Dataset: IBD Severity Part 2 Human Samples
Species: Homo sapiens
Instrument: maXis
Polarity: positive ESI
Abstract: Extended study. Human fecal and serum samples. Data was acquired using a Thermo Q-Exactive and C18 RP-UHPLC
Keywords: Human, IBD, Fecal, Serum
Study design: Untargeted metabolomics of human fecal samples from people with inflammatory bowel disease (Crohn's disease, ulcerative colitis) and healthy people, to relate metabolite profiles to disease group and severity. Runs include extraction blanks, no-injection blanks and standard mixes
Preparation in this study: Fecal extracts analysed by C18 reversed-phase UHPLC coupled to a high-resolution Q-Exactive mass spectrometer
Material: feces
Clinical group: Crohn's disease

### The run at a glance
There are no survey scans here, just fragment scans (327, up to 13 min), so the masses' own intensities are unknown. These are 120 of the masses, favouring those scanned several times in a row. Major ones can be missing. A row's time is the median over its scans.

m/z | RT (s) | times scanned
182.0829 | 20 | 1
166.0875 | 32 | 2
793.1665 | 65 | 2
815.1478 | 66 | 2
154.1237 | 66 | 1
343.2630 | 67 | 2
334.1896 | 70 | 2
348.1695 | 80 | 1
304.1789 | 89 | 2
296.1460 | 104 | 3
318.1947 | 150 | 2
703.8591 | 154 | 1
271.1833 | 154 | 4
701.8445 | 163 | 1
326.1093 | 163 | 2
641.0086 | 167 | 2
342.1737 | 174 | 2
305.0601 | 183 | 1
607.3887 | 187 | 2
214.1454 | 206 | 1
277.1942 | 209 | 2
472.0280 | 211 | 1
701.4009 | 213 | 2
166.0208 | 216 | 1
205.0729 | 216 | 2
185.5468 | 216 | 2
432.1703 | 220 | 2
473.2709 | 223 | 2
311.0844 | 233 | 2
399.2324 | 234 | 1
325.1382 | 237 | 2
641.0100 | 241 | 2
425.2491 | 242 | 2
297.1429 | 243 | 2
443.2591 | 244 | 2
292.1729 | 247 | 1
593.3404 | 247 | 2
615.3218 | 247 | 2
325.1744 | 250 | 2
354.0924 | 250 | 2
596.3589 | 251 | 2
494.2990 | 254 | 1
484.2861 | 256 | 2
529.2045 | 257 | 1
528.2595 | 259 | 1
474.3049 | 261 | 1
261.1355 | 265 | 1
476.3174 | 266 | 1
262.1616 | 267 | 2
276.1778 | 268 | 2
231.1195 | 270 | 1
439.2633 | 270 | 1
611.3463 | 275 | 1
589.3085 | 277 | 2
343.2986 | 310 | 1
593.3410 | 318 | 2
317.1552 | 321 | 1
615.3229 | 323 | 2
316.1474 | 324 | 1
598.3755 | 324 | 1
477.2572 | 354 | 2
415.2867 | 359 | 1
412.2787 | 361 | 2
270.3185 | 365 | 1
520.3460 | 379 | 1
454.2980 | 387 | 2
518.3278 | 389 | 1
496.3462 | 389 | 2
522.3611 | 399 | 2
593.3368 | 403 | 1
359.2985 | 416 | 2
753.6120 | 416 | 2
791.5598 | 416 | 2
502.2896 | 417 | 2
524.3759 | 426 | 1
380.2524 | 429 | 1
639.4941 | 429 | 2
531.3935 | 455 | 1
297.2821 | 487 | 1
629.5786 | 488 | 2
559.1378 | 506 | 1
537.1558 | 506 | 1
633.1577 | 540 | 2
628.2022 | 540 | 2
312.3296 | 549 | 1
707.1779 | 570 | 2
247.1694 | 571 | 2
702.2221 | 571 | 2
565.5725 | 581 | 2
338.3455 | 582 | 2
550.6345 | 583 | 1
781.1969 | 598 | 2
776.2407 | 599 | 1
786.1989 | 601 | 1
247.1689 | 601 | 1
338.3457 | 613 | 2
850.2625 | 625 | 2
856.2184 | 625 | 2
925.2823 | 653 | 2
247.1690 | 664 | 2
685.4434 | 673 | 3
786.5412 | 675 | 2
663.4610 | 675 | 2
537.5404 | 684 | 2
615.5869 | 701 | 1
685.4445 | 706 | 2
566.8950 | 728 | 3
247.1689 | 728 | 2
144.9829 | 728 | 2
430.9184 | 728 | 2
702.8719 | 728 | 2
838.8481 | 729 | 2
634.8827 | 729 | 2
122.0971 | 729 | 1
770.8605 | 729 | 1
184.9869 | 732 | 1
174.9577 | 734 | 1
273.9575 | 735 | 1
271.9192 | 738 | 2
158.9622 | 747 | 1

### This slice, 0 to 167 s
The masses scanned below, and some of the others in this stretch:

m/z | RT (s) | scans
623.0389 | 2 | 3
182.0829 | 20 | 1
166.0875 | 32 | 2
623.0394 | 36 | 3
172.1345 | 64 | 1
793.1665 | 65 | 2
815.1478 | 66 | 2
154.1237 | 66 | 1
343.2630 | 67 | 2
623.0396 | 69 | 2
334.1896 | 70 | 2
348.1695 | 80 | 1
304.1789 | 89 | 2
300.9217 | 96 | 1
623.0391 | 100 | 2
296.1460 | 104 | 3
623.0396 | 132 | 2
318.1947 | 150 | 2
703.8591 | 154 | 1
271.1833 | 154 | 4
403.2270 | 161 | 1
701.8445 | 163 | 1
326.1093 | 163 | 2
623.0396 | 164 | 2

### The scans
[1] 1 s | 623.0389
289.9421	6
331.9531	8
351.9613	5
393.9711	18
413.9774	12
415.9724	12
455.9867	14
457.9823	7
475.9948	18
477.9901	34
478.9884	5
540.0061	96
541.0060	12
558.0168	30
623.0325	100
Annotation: Likely inorganic or metal-containing ion. This scan alone may not settle the call.

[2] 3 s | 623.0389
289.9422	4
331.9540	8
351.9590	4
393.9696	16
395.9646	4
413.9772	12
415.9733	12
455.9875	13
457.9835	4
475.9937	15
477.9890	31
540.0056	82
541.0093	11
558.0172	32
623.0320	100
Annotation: Likely inorganic or metal-containing ion. This scan alone may not settle the call.

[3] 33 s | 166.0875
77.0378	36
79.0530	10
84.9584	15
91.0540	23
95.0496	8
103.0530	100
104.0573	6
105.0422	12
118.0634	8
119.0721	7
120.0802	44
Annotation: Tentatively Phenylalanine, NC(Cc1ccccc1)C(=O)O (C9H11NO2, [M+H]+).
Structure candidates for C9H11NO2 [M+H]+, most likely first:
- 66% Phenylalanine, NC(Cc1ccccc1)C(=O)O
- 34% other
Assigned peaks:
- 120.0802 C8H10N+ (CH2O2 lost)
- 118.0634 C8H8N+ (CH4O2 lost)
- 103.0530 C8H7+ (CH5NO2 lost)
- 95.0496 C6H7O+ (C3H5NO lost)
- 91.0540 C7H7+ (C2H5NO2 lost)
- 79.0530 C6H7+ (C3H5NO2 lost)
- 77.0378 C6H5+ (C3H7NO2 lost)

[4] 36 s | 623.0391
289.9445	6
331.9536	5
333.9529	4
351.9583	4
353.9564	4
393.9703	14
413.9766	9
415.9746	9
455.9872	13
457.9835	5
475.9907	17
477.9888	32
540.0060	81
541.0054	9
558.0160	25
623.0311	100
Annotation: Likely inorganic or metal-containing ion. This scan alone may not settle the call.

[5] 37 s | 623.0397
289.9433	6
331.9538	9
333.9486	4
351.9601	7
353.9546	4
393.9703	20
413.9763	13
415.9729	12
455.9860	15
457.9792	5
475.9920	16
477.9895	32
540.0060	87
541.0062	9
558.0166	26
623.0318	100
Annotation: Likely inorganic or metal-containing ion. This scan alone may not settle the call.

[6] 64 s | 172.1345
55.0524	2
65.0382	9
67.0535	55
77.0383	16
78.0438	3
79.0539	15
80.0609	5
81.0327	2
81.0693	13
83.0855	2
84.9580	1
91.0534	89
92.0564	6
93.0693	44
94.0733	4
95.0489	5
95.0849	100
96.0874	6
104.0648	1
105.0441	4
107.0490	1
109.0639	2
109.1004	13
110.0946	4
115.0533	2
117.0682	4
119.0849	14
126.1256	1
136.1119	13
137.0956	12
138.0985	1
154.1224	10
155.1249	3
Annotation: Ion formula C9H18NO2+; adduct and structure open.
Assigned peaks:
- 154.1224 C9H16NO+ (H2O lost)
- 137.0956 C9H13O+ (H2O + NH3 lost)
- 136.1119 C9H14N+ (2 H2O lost)
- 119.0849 C9H11+ (2 H2O + NH3 lost)
- 110.0946 C7H12N+ (C2H6O2 lost)
- 109.1004 C8H13+ (CH5NO2 lost)
- 95.0849 C7H11+ (C2H7NO2 lost)
- 95.0489 C6H7O+
- 93.0693 C7H9+
- 91.0534 C7H7+
- 81.0693 C6H9+ (C3H9NO2 lost)
- 79.0539 C6H7+
- 77.0383 C6H5+
- 67.0535 C5H7+ (C4H11NO2 lost)
- 65.0382 C5H5+

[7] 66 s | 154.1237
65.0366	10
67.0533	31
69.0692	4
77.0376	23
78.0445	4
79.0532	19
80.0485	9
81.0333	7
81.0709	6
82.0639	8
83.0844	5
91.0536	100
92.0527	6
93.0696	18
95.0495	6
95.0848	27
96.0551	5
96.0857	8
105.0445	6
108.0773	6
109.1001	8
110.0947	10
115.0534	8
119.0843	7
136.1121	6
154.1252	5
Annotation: Tentatively gabapentin, NCC1(CC(=O)O)CCCCC1 (C9H17NO2, [M+H-H2O]+).
Structure candidates for C9H17NO2 [M+H-H2O]+, most likely first:
- 65% gabapentin, NCC1(CC(=O)O)CCCCC1
- 35% other
Assigned peaks:
- 136.1121 C9H14N+ (H2O lost)
- 119.0843 C9H11+ (H2O + NH3 lost)
- 110.0947 C7H12N+ (C2H4O lost)
- 109.1001 C8H13+ (CH3NO lost)
- 95.0848 C7H11+ (C2H5NO lost)
- 95.0495 C6H7O+ (C3H9N lost)
- 93.0696 C7H9+ (C2H7NO lost)
- 91.0536 C7H7+
- 83.0844 C6H11+ (C3H5NO lost)
- 82.0639 C5H8N+ (C4H8O lost)
- 81.0709 C6H9+ (C3H7NO lost)
- 81.0333 C5H5O+ (C4H11N lost)
- 80.0485 C5H6N+ (C4H10O lost)
- 79.0532 C6H7+ (C3H9NO lost)
- 77.0376 C6H5+
- 67.0533 C5H7+ (C4H9NO lost)
- 65.0366 C5H5+ (C4H11NO lost)

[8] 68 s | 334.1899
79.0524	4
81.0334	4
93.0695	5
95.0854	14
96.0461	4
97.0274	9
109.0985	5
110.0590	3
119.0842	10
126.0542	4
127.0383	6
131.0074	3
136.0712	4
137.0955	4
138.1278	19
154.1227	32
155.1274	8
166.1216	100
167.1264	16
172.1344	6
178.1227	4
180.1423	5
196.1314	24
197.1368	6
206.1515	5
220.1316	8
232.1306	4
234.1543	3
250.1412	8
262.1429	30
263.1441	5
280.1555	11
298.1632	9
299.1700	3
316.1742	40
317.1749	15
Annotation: Likely formula C15H27NO7 ([M+H]+, ion C15H28NO7+). This scan alone may not settle the call.
Assigned peaks:
- 316.1742 C15H26NO6+ (H2O lost)
- 298.1632 C15H24NO5+ (2 H2O lost)
- 280.1555 C15H22NO4+ (3 H2O lost)
- 262.1429 C15H20NO3+
- 250.1412 C14H20NO3+
- 232.1306 C14H18NO2+
- 220.1316 C13H18NO2+
- 206.1515 C13H20NO+
- 196.1314 C11H18NO2+ (C4H10O5 lost)
- 178.1227 C11H16NO+
- 166.1216 C10H16NO+ (C5H12O6 lost)
- 154.1227 C9H16NO+ (C6H12O6 lost)
- 138.1278 C9H16N+ (C6H12O7 lost)
- 127.0383 C6H7O3+
- 126.0542 C6H8NO2+
- 119.0842 C9H11+
- 97.0274 C5H5O2+
- 95.0854 C7H11+
- 93.0695 C7H9+
- 79.0524 C6H7+

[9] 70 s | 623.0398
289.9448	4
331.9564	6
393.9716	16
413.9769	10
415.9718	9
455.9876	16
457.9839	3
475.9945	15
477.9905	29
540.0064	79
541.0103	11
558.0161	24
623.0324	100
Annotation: Likely inorganic or metal-containing ion. This scan alone may not settle the call.

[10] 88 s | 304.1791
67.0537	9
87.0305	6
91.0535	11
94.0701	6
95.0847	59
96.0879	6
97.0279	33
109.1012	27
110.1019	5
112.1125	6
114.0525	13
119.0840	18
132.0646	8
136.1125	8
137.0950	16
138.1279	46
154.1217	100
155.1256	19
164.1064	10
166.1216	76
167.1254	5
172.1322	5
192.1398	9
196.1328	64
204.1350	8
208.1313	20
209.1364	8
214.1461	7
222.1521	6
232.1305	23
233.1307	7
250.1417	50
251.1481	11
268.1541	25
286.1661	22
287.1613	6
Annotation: Likely formula C14H25NO6 ([M+H]+, ion C14H26NO6+).
Assigned peaks:
- 286.1661 C14H24NO5+ (H2O lost)
- 268.1541 C14H22NO4+ (2 H2O lost)
- 251.1481 C11H23O6+ (C3H3N lost)
- 250.1417 C14H20NO3+ (3 H2O lost)
- 232.1305 C14H18NO2+
- 208.1313 C12H18NO2+
- 196.1328 C11H18NO2+ (C3H8O4 lost)
- 172.1322 C9H18NO2+ (C5H8O4 lost)
- 166.1216 C10H16NO+ (C4H10O5 lost)
- 164.1064 C10H14NO+
- 154.1217 C9H16NO+ (C5H10O5 lost)
- 138.1279 C9H16N+ (C5H10O6 lost)
- 137.0950 C9H13O+ (C5H13NO5 lost)
- 136.1125 C9H14N+ (C5H12O6 lost)
- 132.0646 C5H10NO3+ (C9H16O3 lost)
- 119.0840 C9H11+
- 114.0525 C5H8NO2+ (C9H18O4 lost)
- 112.1125 C7H14N+ (C7H12O6 lost)
- 109.1012 C8H13+ (C6H13NO6 lost)
- 97.0279 C5H5O2+
- 95.0847 C7H11+
- 91.0535 C7H7+
- 67.0537 C5H7+

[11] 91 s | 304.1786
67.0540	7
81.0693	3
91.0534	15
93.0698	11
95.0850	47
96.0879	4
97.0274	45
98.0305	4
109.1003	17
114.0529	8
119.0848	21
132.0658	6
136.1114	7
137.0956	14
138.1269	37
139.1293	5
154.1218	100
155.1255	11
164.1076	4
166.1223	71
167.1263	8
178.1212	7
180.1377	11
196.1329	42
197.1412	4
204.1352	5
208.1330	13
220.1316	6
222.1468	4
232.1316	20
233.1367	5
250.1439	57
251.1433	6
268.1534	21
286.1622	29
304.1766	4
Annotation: Likely formula C14H25NO6 ([M+H]+, ion C14H26NO6+).
Assigned peaks:
- 304.1766 C14H26NO6+ precursor
- 286.1622 C14H24NO5+ (H2O lost)
- 268.1534 C14H22NO4+ (2 H2O lost)
- 250.1439 C14H20NO3+ (3 H2O lost)
- 232.1316 C14H18NO2+
- 222.1468 C13H20NO2+
- 220.1316 C13H18NO2+
- 208.1330 C12H18NO2+
- 196.1329 C11H18NO2+ (C3H8O4 lost)
- 180.1377 C11H18NO+ (C3H8O5 lost)
- 178.1212 C11H16NO+
- 166.1223 C10H16NO+ (C4H10O5 lost)
- 154.1218 C9H16NO+ (C5H10O5 lost)
- 138.1269 C9H16N+ (C5H10O6 lost)
- 137.0956 C9H13O+ (C5H13NO5 lost)
- 136.1114 C9H14N+ (C5H12O6 lost)
- 132.0658 C5H10NO3+ (C9H16O3 lost)
- 119.0848 C9H11+
- 114.0529 C5H8NO2+ (C9H18O4 lost)
- 109.1003 C8H13+ (C6H13NO6 lost)
- 97.0274 C5H5O2+
- 95.0850 C7H11+
- 93.0698 C7H9+
- 91.0534 C7H7+
- 67.0540 C5H7+

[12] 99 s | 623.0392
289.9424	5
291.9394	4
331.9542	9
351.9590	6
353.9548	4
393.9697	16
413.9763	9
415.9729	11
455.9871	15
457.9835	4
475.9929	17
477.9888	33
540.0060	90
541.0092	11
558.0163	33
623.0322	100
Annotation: Likely inorganic or metal-containing ion. This scan alone may not settle the call.

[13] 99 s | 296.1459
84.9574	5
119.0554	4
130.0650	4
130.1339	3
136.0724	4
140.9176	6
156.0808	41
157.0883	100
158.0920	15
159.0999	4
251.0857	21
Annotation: Ion formula C14H22N3O2S+; adduct and structure open. This scan alone may not settle the call.
Assigned peaks:
- 251.0857 C12H15N2O2S+ (C2H7N lost)
- 156.0808 C11H10N+

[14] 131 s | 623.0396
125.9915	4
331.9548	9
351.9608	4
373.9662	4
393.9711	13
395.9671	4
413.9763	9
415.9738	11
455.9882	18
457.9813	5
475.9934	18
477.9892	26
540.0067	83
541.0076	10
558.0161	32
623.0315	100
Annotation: Likely inorganic or metal-containing ion. This scan alone may not settle the call.

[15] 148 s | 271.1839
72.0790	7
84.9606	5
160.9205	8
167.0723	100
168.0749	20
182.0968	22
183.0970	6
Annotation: Likely Doxylamine, CN(C)CCOC(C)(c1ccccc1)c1ccccn1 (C17H22N2O, [M+H]+).
Structure candidates for C17H22N2O [M+H]+, most likely first:
- 89% Doxylamine, CN(C)CCOC(C)(c1ccccc1)c1ccccn1
- 11% other
Assigned peaks:
- 182.0968 C13H12N+ (C4H11NO lost)
- 72.0790 C4H10N+ (C13H13NO lost)

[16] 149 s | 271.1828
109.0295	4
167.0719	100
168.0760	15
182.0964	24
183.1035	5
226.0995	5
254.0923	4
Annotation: Likely Doxylamine, CN(C)CCOC(C)(c1ccccc1)c1ccccn1 (C17H22N2O, [M+H]+). Class: Benzene and substituted derivatives.
Structure candidates for C17H22N2O [M+H]+, most likely first:
- 90% Doxylamine, CN(C)CCOC(C)(c1ccccc1)c1ccccn1
- 10% other
Assigned peaks:
- 182.0964 C13H12N+ (C4H11NO lost)

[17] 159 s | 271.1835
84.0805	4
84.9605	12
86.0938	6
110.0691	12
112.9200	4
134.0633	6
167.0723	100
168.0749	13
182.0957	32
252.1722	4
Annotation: Likely Doxylamine, CN(C)CCOC(C)(c1ccccc1)c1ccccn1 (C17H22N2O, [M+H]+). Class: Benzene and substituted derivatives. This scan alone may not settle the call.
Structure candidates for C17H22N2O [M+H]+, most likely first:
- 84% Doxylamine, CN(C)CCOC(C)(c1ccccc1)c1ccccn1
- 16% other
Assigned peaks:
- 182.0957 C13H12N+ (C4H11NO lost)
- 84.0805 C5H10N+ (C12H13NO lost)

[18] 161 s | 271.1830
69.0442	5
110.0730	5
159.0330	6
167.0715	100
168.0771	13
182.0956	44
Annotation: Likely Doxylamine, CN(C)CCOC(C)(c1ccccc1)c1ccccn1 (C17H22N2O, [M+H]+).
Structure candidates for C17H22N2O [M+H]+, most likely first:
- 90% Doxylamine, CN(C)CCOC(C)(c1ccccc1)c1ccccn1
- 10% other
Assigned peaks:
- 182.0956 C13H12N+ (C4H11NO lost)
- 69.0442 C3H5N2+

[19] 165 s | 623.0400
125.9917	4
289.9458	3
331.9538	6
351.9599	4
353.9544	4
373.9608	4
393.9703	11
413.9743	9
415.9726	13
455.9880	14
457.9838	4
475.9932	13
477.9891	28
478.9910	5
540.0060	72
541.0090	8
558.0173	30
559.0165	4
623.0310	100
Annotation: Likely inorganic or metal-containing ion. This scan alone may not settle the call.

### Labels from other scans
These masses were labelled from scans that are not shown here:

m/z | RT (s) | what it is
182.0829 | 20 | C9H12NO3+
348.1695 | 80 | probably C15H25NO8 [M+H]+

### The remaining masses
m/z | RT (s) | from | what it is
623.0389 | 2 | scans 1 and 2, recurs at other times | probably an inorganic or metal-containing ion (perhaps background, or a peak's tail)
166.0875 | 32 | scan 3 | tentatively Phenylalanine, C9H11NO2 [M+H]+
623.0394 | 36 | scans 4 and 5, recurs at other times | probably an inorganic or metal-containing ion (perhaps background, or a peak's tail)
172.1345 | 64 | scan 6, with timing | probably [M+H]+ of the molecule that gives 154.1237 (tentatively gabapentin)
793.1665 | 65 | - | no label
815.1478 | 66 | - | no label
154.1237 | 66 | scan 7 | tentatively gabapentin, C9H17NO2 [M+H-H2O]+
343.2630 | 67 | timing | probably [2M+H]+ of the molecule that gives 154.1237 (tentatively gabapentin)
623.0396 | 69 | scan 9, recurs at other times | probably an inorganic or metal-containing ion (perhaps background, or a peak's tail)
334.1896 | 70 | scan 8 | probably C15H27NO7 [M+H]+
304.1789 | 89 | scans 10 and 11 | probably C14H25NO6 [M+H]+
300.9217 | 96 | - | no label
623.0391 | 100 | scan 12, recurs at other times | probably an inorganic or metal-containing ion (perhaps background, or a peak's tail)
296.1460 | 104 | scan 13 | probably C14H22N3O2S+
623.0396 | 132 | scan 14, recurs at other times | probably an inorganic or metal-containing ion (perhaps background, or a peak's tail)
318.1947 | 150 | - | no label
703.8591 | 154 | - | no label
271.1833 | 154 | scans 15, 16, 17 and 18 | likely Doxylamine, C17H22N2O [M+H]+
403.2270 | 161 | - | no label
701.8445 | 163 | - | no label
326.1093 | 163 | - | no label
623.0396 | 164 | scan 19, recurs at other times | probably an inorganic or metal-containing ion (perhaps background, or a peak's tail)

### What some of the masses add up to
- At 66 s, 3 masses probably come from one molecule, tentatively gabapentin (C9H17NO2): 154.1237 [M+H-H2O]+, 172.1345 [M+H]+ and 343.2630 [2M+H]+.